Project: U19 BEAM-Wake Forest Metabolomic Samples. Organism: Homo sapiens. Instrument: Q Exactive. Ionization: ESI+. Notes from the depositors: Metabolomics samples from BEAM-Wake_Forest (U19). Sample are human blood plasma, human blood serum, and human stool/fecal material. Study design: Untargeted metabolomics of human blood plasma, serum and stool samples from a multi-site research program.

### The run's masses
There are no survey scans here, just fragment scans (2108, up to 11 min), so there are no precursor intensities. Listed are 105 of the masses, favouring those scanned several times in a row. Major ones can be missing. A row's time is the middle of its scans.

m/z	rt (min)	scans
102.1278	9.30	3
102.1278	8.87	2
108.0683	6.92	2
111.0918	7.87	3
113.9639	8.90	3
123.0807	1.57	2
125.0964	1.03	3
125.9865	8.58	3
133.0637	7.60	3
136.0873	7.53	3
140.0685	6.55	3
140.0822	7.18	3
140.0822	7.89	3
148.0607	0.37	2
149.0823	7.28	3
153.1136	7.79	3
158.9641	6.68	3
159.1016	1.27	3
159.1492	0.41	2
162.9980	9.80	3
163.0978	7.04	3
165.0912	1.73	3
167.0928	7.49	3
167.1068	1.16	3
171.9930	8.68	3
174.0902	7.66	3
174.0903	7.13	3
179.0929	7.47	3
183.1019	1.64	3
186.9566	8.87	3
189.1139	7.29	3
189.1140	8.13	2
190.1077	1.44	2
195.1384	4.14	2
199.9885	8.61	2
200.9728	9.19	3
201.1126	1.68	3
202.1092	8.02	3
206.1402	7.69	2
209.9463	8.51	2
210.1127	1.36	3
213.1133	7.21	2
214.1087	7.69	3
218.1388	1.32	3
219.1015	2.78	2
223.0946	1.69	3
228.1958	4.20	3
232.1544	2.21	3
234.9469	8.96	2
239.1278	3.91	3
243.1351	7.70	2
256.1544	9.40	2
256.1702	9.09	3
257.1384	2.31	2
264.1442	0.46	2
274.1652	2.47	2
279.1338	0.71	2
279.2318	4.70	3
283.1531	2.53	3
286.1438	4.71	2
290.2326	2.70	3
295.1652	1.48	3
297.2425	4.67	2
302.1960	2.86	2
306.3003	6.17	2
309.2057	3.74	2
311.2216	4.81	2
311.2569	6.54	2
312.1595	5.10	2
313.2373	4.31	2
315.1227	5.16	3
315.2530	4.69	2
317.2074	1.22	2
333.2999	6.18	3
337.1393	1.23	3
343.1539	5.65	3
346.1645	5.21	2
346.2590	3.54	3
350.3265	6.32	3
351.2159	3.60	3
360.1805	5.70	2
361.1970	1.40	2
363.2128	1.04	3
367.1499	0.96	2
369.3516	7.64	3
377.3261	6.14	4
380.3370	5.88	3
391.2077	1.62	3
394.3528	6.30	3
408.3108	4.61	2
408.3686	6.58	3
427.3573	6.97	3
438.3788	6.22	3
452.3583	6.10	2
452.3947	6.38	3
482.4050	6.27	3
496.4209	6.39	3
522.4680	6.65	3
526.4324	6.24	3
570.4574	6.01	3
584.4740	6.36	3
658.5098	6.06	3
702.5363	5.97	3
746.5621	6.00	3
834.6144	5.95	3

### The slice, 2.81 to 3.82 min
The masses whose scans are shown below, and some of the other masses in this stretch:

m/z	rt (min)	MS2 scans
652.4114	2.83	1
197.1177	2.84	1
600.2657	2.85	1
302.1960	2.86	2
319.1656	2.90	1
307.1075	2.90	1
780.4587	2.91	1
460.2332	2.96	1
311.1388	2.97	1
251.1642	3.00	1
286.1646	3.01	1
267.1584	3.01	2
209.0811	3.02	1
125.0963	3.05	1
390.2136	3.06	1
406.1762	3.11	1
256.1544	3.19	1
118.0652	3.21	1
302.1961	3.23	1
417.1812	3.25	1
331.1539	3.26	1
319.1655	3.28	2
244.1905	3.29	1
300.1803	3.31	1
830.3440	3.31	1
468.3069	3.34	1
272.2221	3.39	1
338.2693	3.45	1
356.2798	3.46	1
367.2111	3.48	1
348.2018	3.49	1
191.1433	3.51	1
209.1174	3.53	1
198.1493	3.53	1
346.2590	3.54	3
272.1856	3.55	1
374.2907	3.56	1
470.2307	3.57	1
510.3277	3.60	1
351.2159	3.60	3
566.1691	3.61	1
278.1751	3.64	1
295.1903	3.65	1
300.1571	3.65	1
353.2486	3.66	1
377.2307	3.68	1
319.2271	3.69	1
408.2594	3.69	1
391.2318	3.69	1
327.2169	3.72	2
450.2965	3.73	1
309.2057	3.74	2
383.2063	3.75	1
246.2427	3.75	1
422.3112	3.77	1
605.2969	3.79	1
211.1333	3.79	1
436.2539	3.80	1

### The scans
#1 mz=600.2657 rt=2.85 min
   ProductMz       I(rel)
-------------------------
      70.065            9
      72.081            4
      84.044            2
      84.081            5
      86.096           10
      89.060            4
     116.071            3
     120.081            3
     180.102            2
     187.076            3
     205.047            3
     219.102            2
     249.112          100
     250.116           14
The ion is C28H42NO13+. (p = 0.99).
Assigned peaks:
- 249.112 C14H17O4+

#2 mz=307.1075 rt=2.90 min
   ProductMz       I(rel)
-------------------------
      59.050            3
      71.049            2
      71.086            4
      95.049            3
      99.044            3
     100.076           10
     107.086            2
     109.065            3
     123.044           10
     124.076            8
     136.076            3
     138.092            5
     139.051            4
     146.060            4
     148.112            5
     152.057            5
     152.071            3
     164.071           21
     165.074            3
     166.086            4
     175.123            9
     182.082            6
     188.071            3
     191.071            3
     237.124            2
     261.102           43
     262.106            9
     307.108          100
Formula only (level 4): C18H14N2O3, [M+H]+.
Assigned peaks:
- 59.050 C3H7O+
- 71.049 C4H7O+
- 95.049 C6H7O+
- 99.044 C5H7O2+
- 109.065 C7H9O+
- 123.044 C7H7O2+
- 136.076 C8H10NO+
- 139.051 C6H7N2O2+
- 146.060 C9H8NO+
- 152.071 C8H10NO2+
- 164.071 C9H10NO2+
- 188.071 C11H10NO2+
- 191.071 C11H11O3+
- 261.102 C17H13N2O+ loss of CH2O2
- 307.108 precursor

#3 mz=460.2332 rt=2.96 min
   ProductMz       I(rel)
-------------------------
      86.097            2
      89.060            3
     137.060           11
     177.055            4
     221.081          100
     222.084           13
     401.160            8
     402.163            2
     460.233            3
Best ion formula, uncertain: C25H34NO7+. (p = 0.66).
Assigned peaks:
- 137.060 C8H9O2+
- 177.055 C10H9O3+
- 221.081 C12H13O4+
- 401.160 C22H25O7+ loss of C3H9N
- 460.233 precursor
Ranked candidates for C25H34NO7 [M]+:
- 0.11 COc1cc(CC(CO)Oc2ccc(C=CC(=O)OCC[N+](C)(C)C)cc2OC)ccc1O (in silico)
- 0.89 something else

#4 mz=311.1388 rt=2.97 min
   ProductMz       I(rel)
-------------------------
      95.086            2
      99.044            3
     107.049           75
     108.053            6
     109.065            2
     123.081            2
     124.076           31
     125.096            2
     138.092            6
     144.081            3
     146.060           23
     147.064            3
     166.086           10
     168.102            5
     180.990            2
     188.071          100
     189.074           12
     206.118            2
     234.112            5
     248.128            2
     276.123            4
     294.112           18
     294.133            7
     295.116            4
Ion C18H19N2O3+, likely [M+H]+ of C18H18N2O3; structure open. (p = 0.98).
Assigned peaks:
- 107.049 C7H7O+
- 124.076 C7H10NO+
- 138.092 C8H12NO+
- 146.060 C9H8NO+
- 166.086 C9H12NO2+
- 168.102 C9H14NO2+
- 188.071 C11H10NO2+
- 234.112 C13H16NO3+ loss of C5H3N
- 294.112 C18H16NO3+ loss of NH3

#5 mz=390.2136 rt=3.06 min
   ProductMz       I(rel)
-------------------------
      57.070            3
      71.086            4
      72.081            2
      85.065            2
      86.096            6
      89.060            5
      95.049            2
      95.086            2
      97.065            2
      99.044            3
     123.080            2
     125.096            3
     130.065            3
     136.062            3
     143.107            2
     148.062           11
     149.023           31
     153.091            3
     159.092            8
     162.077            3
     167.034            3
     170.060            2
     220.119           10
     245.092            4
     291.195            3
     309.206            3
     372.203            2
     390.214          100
Formula C19H27N5O4 ([M+H]+), rings plus double bonds: 9. No structure assigned.
Assigned peaks:
- 57.070 C4H9+
- 71.086 C5H11+
- 72.081 C4H10N+
- 85.065 C5H9O+
- 86.096 C5H12N+
- 95.049 C6H7O+
- 95.086 C7H11+
- 97.065 C6H9O+
- 99.044 C5H7O2+
- 123.080 C8H11O+
- 125.096 C8H13O+
- 130.065 C9H8N+
- 136.062 C5H6N5+
- 143.107 C8H15O2+
- 148.062 C6H6N5+
- 149.023 C8H5O3+
- 153.091 C9H13O2+
- 159.092 C10H11N2+
- 162.077 C7H8N5+
- 167.034 C8H7O4+
- 170.060 C11H8NO+
- 220.119 C10H14N5O+
- 245.092 C13H13N2O3+
- 372.203 C19H26N5O3+ loss of H2O
- 390.214 precursor

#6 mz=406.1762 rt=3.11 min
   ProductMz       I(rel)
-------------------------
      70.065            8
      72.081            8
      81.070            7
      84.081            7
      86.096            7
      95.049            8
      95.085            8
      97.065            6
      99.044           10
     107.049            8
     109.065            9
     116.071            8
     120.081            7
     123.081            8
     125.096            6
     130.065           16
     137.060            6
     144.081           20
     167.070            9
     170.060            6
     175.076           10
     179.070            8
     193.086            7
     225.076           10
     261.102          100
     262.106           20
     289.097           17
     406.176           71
Tentative formulas, best first: C23H24N3O4+ 0.83. Top candidate: [M+H]+ of C23H23N3O4. If C23H24N3O4+: fragments: 289.097 C18H13N2O2+, 261.102 C17H13N2O+, 193.086 C11H13O3+, 179.070 C10H11O3+, 175.076 C11H11O2+, 170.060 C11H8NO+, 167.070 C9H11O3+, 144.081 C10H10N+, 137.060 C8H9O2+, 130.065 C9H8N+, 125.096 C8H13O+, 123.081 C8H11O+, 120.081 C8H10N+, 116.071 C5H10NO2+, 109.065 C7H9O+, 107.049 C7H7O+, 99.044 C5H7O2+, 97.065 C6H9O+, 95.085 C7H11+, 95.049 C6H7O+, 86.096 C5H12N+, 84.081 C5H10N+, 81.070 C6H9+, 72.081 C4H10N+, 70.065 C4H8N+.

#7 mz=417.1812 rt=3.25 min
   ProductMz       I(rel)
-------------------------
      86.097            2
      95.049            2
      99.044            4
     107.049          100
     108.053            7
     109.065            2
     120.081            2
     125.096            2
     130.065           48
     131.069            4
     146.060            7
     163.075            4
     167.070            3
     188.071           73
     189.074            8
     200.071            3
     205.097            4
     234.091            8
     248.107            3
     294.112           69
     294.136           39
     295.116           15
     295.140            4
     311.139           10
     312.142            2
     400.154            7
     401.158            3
Ion C25H25N2O4+, likely [M+H]+ of C25H24N2O4; structure open. (p = 0.97).
Assigned peaks:
- 107.049 C7H7O+
- 130.065 C9H8N+
- 146.060 C9H8NO+
- 188.071 C11H10NO2+
- 234.091 C16H12NO+
- 294.112 C18H16NO3+
- 294.136 C18H18N2O2+•
- 311.139 C18H19N2O3+
- 400.154 C25H22NO4+ loss of NH3

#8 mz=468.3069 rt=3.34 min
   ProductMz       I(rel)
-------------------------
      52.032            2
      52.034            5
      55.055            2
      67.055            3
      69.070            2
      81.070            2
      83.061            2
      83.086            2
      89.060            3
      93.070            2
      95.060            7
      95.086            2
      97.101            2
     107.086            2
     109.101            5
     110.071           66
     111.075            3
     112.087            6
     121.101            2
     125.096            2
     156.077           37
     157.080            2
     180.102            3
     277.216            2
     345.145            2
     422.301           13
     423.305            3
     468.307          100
Ion C24H42N3O6+, likely [M+H]+ of C24H41N3O6; structure open. (p = 0.95).
Assigned peaks:
- 67.055 C5H7+
- 95.060 C5H7N2+
- 109.101 C8H13+
- 110.071 C5H8N3+
- 112.087 C5H10N3+
- 156.077 C6H10N3O2+
- 180.102 C10H14NO2+
- 422.301 C23H40N3O4+ loss of CH2O2
- 468.307 precursor

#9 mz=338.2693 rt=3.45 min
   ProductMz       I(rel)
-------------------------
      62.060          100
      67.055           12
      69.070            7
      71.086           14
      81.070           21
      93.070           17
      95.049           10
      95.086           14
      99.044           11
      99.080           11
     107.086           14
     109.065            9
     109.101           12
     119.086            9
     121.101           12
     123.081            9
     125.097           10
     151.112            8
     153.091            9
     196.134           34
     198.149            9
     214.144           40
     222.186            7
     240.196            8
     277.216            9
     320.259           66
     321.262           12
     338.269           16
Tentatively the lipid NAE 18:3;O (C20H35NO3, [M+H]+). (p = 0.68).
Assigned peaks:
- 62.060 C2H8NO+
- 67.055 C5H7+
- 69.070 C5H9+
- 71.086 C5H11+
- 81.070 C6H9+
- 93.070 C7H9+
- 95.049 C6H7O+
- 95.086 C7H11+
- 99.044 C5H7O2+
- 99.080 C6H11O+
- 107.086 C8H11+
- 109.065 C7H9O+
- 109.101 C8H13+
- 119.086 C9H11+
- 121.101 C9H13+
- 123.081 C8H11O+
- 125.097 C8H13O+
- 151.112 C10H15O+
- 153.091 C9H13O2+
- 196.134 C11H18NO2+
- 198.149 C11H20NO2+
- 214.144 C11H20NO3+
- 222.186 C14H24NO+
- 240.196 C14H26NO2+ loss of C6H10O
- 277.216 C18H29O2+ loss of C2H7NO
- 320.259 C20H34NO2+ loss of H2O
- 338.269 precursor

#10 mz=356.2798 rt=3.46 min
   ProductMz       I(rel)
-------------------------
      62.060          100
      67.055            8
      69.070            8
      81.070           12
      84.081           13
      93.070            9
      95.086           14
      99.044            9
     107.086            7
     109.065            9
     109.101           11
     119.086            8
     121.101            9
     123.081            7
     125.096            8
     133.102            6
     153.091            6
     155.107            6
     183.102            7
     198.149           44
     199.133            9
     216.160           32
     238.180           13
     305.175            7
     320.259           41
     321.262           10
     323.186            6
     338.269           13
The ion is C20H38NO4+. (p = 1.00).
Assigned peaks:
- 62.060 C2H8NO+
- 67.055 C5H7+
- 69.070 C5H9+
- 81.070 C6H9+
- 84.081 C5H10N+
- 93.070 C7H9+
- 95.086 C7H11+
- 99.044 C5H7O2+
- 107.086 C8H11+
- 109.065 C7H9O+
- 109.101 C8H13+
- 119.086 C9H11+
- 121.101 C9H13+
- 123.081 C8H11O+
- 125.096 C8H13O+
- 133.102 C10H13+
- 153.091 C9H13O2+
- 155.107 C9H15O2+
- 183.102 C10H15O3+
- 198.149 C11H20NO2+
- 199.133 C11H19O3+
- 216.160 C11H22NO3+
- 238.180 C14H24NO2+
- 320.259 C20H34NO2+ loss of 2 H2O
- 338.269 C20H36NO3+ loss of H2O

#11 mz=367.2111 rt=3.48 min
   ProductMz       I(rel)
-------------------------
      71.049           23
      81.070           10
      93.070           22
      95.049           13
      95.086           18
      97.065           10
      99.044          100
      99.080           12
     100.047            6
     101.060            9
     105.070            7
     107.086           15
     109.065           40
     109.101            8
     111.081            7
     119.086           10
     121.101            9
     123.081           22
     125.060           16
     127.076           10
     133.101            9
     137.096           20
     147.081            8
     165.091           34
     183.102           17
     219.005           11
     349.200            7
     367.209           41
Best ion formula, uncertain: C20H31O6+. (p = 0.67).
Assigned peaks:
- 71.049 C4H7O+
- 81.070 C6H9+
- 93.070 C7H9+
- 95.049 C6H7O+
- 95.086 C7H11+
- 97.065 C6H9O+
- 99.044 C5H7O2+
- 99.080 C6H11O+
- 101.060 C5H9O2+
- 105.070 C8H9+
- 107.086 C8H11+
- 109.065 C7H9O+
- 109.101 C8H13+
- 111.081 C7H11O+
- 119.086 C9H11+
- 121.101 C9H13+
- 123.081 C8H11O+
- 125.060 C7H9O2+
- 127.076 C7H11O2+
- 133.101 C10H13+
- 137.096 C9H13O+
- 147.081 C10H11O+
- 165.091 C10H13O2+
- 183.102 C10H15O3+
- 349.200 C20H29O5+ loss of H2O
- 367.209 precursor

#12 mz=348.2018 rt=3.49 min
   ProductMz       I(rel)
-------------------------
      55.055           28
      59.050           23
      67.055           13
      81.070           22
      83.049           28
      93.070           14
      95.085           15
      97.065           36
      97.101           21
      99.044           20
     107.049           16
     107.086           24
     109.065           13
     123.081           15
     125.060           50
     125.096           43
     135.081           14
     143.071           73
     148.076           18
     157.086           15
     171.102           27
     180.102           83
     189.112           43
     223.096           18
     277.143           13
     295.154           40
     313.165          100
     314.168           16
The ion is C16H30NO7+. (p = 0.93).
Assigned peaks:
- 55.055 C4H7+
- 59.050 C3H7O+
- 67.055 C5H7+
- 81.070 C6H9+
- 83.049 C5H7O+
- 93.070 C7H9+
- 95.085 C7H11+
- 97.065 C6H9O+
- 97.101 C7H13+
- 99.044 C5H7O2+
- 107.049 C7H7O+
- 107.086 C8H11+
- 109.065 C7H9O+
- 123.081 C8H11O+
- 125.060 C7H9O2+
- 125.096 C8H13O+
- 135.081 C9H11O+
- 143.071 C7H11O3+
- 157.086 C8H13O3+
- 171.102 C9H15O3+
- 180.102 C10H14NO2+
- 189.112 C9H17O4+
- 277.143 C16H21O4+
- 295.154 C16H23O5+ loss of 2 H2O + NH3
- 313.165 C16H25O6+ loss of H2O + NH3

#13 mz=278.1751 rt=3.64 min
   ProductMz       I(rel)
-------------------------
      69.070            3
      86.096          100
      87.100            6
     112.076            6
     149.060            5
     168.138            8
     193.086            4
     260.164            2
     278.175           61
Likely O=C(CCCCc1ccc(O)c(O)c1)N1CCCCC1 (C16H23NO3, [M+H]+). (p = 0.80). Class: Piperidines.
Assigned peaks:
- 86.096 C5H12N+ from *N1CCCCC1
- 112.076 C6H10NO+ from *C(=O)N1CCCCC1
- 149.060 C9H9O2+
- 168.138 C10H18NO+ from *CCCCC(=O)N1CCCCC1
- 278.175 precursor
Ranked candidates for C16H23NO3 [M+H]+:
- 0.80 O=C(CCCCc1ccc(O)c(O)c1)N1CCCCC1
- 0.20 something else

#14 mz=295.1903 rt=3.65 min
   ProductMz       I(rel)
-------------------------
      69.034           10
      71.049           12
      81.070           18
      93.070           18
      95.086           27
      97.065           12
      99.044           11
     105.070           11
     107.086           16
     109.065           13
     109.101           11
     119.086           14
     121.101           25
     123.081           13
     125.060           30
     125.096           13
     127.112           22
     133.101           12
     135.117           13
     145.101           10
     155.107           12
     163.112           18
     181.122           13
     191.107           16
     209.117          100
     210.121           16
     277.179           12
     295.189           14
Level 3: related to the [M+H]+ ion of Walleminone, C=C1CC(O)C(O)C(C)C(=O)CC2C1CC2(C)C, with +C2H2O (+42.0106 Da). 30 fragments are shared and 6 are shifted. That gives C17H26O4 ([M+H]+). Treat the relationship as a lead only.
Assigned peaks:
- 81.070 C6H9+
- 93.070 C7H9+
- 95.086 C7H11+
- 97.065 C6H9O+
- 99.044 C5H7O2+
- 105.070 C8H9+
- 107.086 C8H11+
- 109.065 C7H9O+
- 109.101 C8H13+
- 119.086 C9H11+
- 121.101 C9H13+
- 123.081 C8H11O+
- 125.060 C7H9O2+
- 125.096 C8H13O+
- 133.101 C10H13+
- 135.117 C10H15+
- 145.101 C11H13+
- 155.107 C9H15O2+
- 163.112 C11H15O+
- 181.122 C11H17O2+
- 191.107 C12H15O2+
- 209.117 C12H17O3+ loss of C5H10O
- 277.179 C17H25O3+ loss of H2O
- 295.189 precursor

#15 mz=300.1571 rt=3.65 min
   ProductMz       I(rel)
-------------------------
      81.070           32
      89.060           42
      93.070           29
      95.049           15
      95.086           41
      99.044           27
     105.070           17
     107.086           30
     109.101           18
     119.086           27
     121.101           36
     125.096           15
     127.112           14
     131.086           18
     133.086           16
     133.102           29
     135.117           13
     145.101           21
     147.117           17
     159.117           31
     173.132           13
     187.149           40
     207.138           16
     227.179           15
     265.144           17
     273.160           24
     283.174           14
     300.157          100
Comes out with scan 13, and the two masses fit one molecule, C16H23NO3, as [M+H]+ there and [M+Na]+ here. So this ion is probably C16H23NNaO3+.
Assigned peaks:
- 81.070 C6H9+
- 93.070 C7H9+
- 95.049 C6H7O+
- 95.086 C7H11+
- 99.044 C5H7O2+
- 105.070 C8H9+
- 107.086 C8H11+
- 109.101 C8H13+
- 119.086 C9H11+
- 121.101 C9H13+
- 125.096 C8H13O+
- 127.112 C8H15O+
- 131.086 C10H11+
- 133.102 C10H13+
- 135.117 C10H15+
- 145.101 C11H13+
- 147.117 C11H15+
- 159.117 C12H15+
- 173.132 C13H17+
- 187.149 C14H19+
- 207.138 C13H19O2+ loss of C3H4NNaO
- 300.157 precursor

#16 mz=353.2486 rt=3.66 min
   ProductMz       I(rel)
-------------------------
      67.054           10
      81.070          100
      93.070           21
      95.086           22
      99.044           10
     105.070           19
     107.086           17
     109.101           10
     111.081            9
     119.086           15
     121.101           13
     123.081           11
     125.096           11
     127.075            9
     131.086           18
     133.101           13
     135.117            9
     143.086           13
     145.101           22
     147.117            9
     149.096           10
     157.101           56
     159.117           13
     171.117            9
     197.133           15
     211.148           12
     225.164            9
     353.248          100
The ion is C24H33O2+. (p = 1.00).
Assigned peaks:
- 67.054 C5H7+
- 81.070 C6H9+
- 93.070 C7H9+
- 95.086 C7H11+
- 99.044 C5H7O2+
- 105.070 C8H9+
- 107.086 C8H11+
- 109.101 C8H13+
- 111.081 C7H11O+
- 119.086 C9H11+
- 121.101 C9H13+
- 123.081 C8H11O+
- 125.096 C8H13O+
- 127.075 C7H11O2+
- 131.086 C10H11+
- 133.101 C10H13+
- 135.117 C10H15+
- 143.086 C11H11+
- 145.101 C11H13+
- 147.117 C11H15+
- 149.096 C10H13O+
- 157.101 C12H13+
- 159.117 C12H15+
- 171.117 C13H15+
- 197.133 C15H17+
- 211.148 C16H19+
- 225.164 C17H21+
- 353.248 precursor

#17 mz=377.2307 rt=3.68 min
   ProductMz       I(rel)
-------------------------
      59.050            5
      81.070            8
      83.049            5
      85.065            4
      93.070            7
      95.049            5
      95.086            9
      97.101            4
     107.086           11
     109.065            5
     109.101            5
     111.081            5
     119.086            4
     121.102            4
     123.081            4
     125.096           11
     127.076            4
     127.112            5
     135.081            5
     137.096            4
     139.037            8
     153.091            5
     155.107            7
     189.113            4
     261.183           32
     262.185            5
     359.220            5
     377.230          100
Ion C20H34NaO5+, likely [M+Na]+ of C20H34O5; structure open. (p = 0.98).
Assigned peaks:
- 59.050 C3H7O+
- 81.070 C6H9+
- 83.049 C5H7O+
- 85.065 C5H9O+
- 93.070 C7H9+
- 95.049 C6H7O+
- 95.086 C7H11+
- 97.101 C7H13+
- 107.086 C8H11+
- 109.065 C7H9O+
- 109.101 C8H13+
- 111.081 C7H11O+
- 119.086 C9H11+
- 121.102 C9H13+
- 123.081 C8H11O+
- 125.096 C8H13O+
- 127.076 C7H11O2+
- 127.112 C8H15O+
- 135.081 C9H11O+
- 137.096 C9H13O+
- 139.037 C5H8NaO3+
- 153.091 C9H13O2+
- 155.107 C9H15O2+
- 189.113 C9H17O4+
- 261.183 C15H26NaO2+
- 359.220 C20H32NaO4+ loss of H2O
- 377.230 precursor

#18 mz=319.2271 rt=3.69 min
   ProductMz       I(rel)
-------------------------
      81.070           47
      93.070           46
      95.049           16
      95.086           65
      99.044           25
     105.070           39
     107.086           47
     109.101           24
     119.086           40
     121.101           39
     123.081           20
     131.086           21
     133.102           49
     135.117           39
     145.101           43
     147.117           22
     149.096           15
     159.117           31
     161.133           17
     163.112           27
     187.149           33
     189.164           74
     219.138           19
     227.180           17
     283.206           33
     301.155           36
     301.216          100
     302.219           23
The ion is C20H31O3+. (p = 1.00).
Assigned peaks:
- 81.070 C6H9+
- 93.070 C7H9+
- 95.049 C6H7O+
- 95.086 C7H11+
- 99.044 C5H7O2+
- 105.070 C8H9+
- 107.086 C8H11+
- 109.101 C8H13+
- 119.086 C9H11+
- 121.101 C9H13+
- 123.081 C8H11O+
- 131.086 C10H11+
- 133.102 C10H13+
- 135.117 C10H15+
- 145.101 C11H13+
- 147.117 C11H15+
- 149.096 C10H13O+
- 159.117 C12H15+
- 161.133 C12H17+
- 163.112 C11H15O+
- 187.149 C14H19+
- 189.164 C14H21+
- 219.138 C14H19O2+
- 227.180 C17H23+ loss of C3H8O3
- 283.206 C20H27O+ loss of 2 H2O
- 301.216 C20H29O2+ loss of H2O

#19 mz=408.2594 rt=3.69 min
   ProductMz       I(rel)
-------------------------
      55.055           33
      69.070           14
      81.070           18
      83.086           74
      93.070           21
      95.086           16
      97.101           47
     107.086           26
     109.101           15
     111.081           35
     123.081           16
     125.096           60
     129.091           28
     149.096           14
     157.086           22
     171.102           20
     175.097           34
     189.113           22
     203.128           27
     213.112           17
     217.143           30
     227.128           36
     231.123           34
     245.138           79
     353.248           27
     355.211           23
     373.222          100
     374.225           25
Ion C19H38NO8+, likely [M+NH4]+ of C19H34O8; structure open. (p = 0.98).
Assigned peaks:
- 55.055 C4H7+
- 69.070 C5H9+
- 81.070 C6H9+
- 83.086 C6H11+
- 93.070 C7H9+
- 95.086 C7H11+
- 97.101 C7H13+
- 107.086 C8H11+
- 109.101 C8H13+
- 111.081 C7H11O+
- 123.081 C8H11O+
- 125.096 C8H13O+
- 129.091 C7H13O2+
- 149.096 C10H13O+
- 157.086 C8H13O3+
- 171.102 C9H15O3+
- 175.097 C8H15O4+
- 189.113 C9H17O4+
- 203.128 C10H19O4+
- 213.112 C11H17O4+
- 217.143 C11H21O4+
- 231.123 C11H19O5+
- 245.138 C12H21O5+
- 355.211 C19H31O6+ loss of 2 H2O + NH3
- 373.222 C19H33O7+ loss of H2O + NH3

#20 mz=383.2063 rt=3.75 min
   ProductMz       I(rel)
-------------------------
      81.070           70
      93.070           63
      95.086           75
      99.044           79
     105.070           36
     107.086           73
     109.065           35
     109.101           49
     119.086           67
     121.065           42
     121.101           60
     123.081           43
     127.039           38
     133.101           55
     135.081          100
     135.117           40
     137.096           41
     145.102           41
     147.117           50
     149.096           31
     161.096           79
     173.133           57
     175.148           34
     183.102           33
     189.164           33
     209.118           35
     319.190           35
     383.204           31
The ion is C20H31O7+. (p = 0.98).
Assigned peaks:
- 81.070 C6H9+
- 93.070 C7H9+
- 95.086 C7H11+
- 99.044 C5H7O2+
- 105.070 C8H9+
- 107.086 C8H11+
- 109.065 C7H9O+
- 109.101 C8H13+
- 119.086 C9H11+
- 121.065 C8H9O+
- 121.101 C9H13+
- 123.081 C8H11O+
- 127.039 C6H7O3+
- 133.101 C10H13+
- 135.081 C9H11O+
- 135.117 C10H15+
- 137.096 C9H13O+
- 145.102 C11H13+
- 147.117 C11H15+
- 149.096 C10H13O+
- 161.096 C11H13O+
- 173.133 C13H17+
- 175.148 C13H19+
- 183.102 C10H15O3+
- 189.164 C14H21+
- 209.118 C12H17O3+
- 319.190 C19H27O4+ loss of CH2O2 + H2O
- 383.204 precursor

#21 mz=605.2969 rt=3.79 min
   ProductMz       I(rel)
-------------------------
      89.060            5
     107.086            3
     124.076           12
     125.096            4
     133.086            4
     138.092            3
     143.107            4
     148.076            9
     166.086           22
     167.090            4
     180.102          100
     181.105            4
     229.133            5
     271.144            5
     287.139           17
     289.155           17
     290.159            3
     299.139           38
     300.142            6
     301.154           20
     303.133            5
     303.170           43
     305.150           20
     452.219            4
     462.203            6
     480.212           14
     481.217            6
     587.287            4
Ion C33H41N4O7+, likely [M+H]+ of C33H40N4O7; structure open. (p = 0.94).
Assigned peaks:
- 124.076 C7H10NO+
- 143.107 C8H15O2+
- 148.076 C9H10NO+
- 166.086 C9H12NO2+
- 180.102 C10H14NO2+
- 229.133 C14H17N2O+
- 271.144 C16H19N2O2+
- 287.139 C16H19N2O3+
- 289.155 C16H21N2O3+
- 299.139 C17H19N2O3+
- 301.154 C17H21N2O3+
- 303.133 C16H19N2O4+
- 303.170 C17H23N2O3+
- 305.150 C16H21N2O4+
- 462.203 C26H28N3O5+
- 480.212 C26H30N3O6+

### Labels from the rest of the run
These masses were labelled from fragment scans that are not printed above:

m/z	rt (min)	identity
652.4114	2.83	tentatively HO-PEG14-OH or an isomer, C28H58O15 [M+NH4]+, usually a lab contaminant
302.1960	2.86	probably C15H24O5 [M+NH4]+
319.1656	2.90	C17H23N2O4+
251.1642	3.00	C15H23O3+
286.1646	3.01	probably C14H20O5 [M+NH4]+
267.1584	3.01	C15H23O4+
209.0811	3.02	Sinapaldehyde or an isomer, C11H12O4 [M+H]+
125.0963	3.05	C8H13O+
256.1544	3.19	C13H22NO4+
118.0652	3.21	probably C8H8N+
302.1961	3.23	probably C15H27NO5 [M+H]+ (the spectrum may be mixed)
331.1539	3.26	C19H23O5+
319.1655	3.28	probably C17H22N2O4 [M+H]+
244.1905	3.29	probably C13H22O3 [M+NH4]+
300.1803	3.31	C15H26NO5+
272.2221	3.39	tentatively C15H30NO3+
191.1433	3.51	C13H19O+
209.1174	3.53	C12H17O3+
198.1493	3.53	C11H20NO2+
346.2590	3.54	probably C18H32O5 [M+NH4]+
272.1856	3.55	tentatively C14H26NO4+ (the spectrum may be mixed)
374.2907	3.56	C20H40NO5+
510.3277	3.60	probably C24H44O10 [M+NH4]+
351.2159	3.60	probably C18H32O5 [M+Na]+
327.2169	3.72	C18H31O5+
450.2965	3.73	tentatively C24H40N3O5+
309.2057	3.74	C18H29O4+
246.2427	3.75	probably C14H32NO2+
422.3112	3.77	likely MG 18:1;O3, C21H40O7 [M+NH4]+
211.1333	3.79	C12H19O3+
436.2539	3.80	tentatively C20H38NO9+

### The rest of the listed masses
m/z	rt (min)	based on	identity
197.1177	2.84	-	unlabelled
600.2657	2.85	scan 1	C28H42NO13+
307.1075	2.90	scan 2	probably C18H14N2O3 [M+H]+
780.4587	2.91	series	likely a PEG-type polymer or detergent, in a series 44.026 Da apart in neutral mass
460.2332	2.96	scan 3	tentatively C25H34NO7+
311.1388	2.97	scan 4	probably C18H18N2O3 [M+H]+
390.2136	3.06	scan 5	probably C19H27N5O4 [M+H]+
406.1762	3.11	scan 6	unlabelled
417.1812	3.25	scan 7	probably C25H24N2O4 [M+H]+
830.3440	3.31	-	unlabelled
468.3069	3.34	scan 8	probably C24H41N3O6 [M+H]+
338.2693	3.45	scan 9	tentatively NAE 18:3;O, C20H35NO3 [M+H]+
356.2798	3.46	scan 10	C20H38NO4+
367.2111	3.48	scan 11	tentatively C20H31O6+
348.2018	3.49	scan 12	C16H30NO7+
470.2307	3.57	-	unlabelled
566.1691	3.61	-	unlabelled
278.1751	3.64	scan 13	likely O=C(CCCCc1ccc(O)c(O)c1)N1CCCCC1, C16H23NO3 [M+H]+
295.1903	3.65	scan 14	probably C17H26O4 [M+H]+
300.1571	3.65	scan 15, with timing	probably [M+Na]+ of the molecule that gives 278.1751 (likely O=C(CCCCc1ccc(O)c(O)c1)N1CCCCC1)
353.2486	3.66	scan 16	C24H33O2+
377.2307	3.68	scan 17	probably C20H34O5 [M+Na]+
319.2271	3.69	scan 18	C20H31O3+
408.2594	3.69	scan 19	probably C19H34O8 [M+NH4]+
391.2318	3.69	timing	probably [M+H]+ of the molecule that gives 408.2594 (C19H34O8)
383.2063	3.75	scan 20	C20H31O7+
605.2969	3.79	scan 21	probably C33H40N4O7 [M+H]+

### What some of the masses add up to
- At 3.64 min, 2 masses probably come from one molecule, likely O=C(CCCCc1ccc(O)c(O)c1)N1CCCCC1 (C16H23NO3): 278.1751 [M+H]+ and 300.1571 [M+Na]+.
- At 3.69 min, 2 masses probably come from one molecule, C19H34O8: 408.2594 [M+NH4]+ and 391.2318 [M+H]+.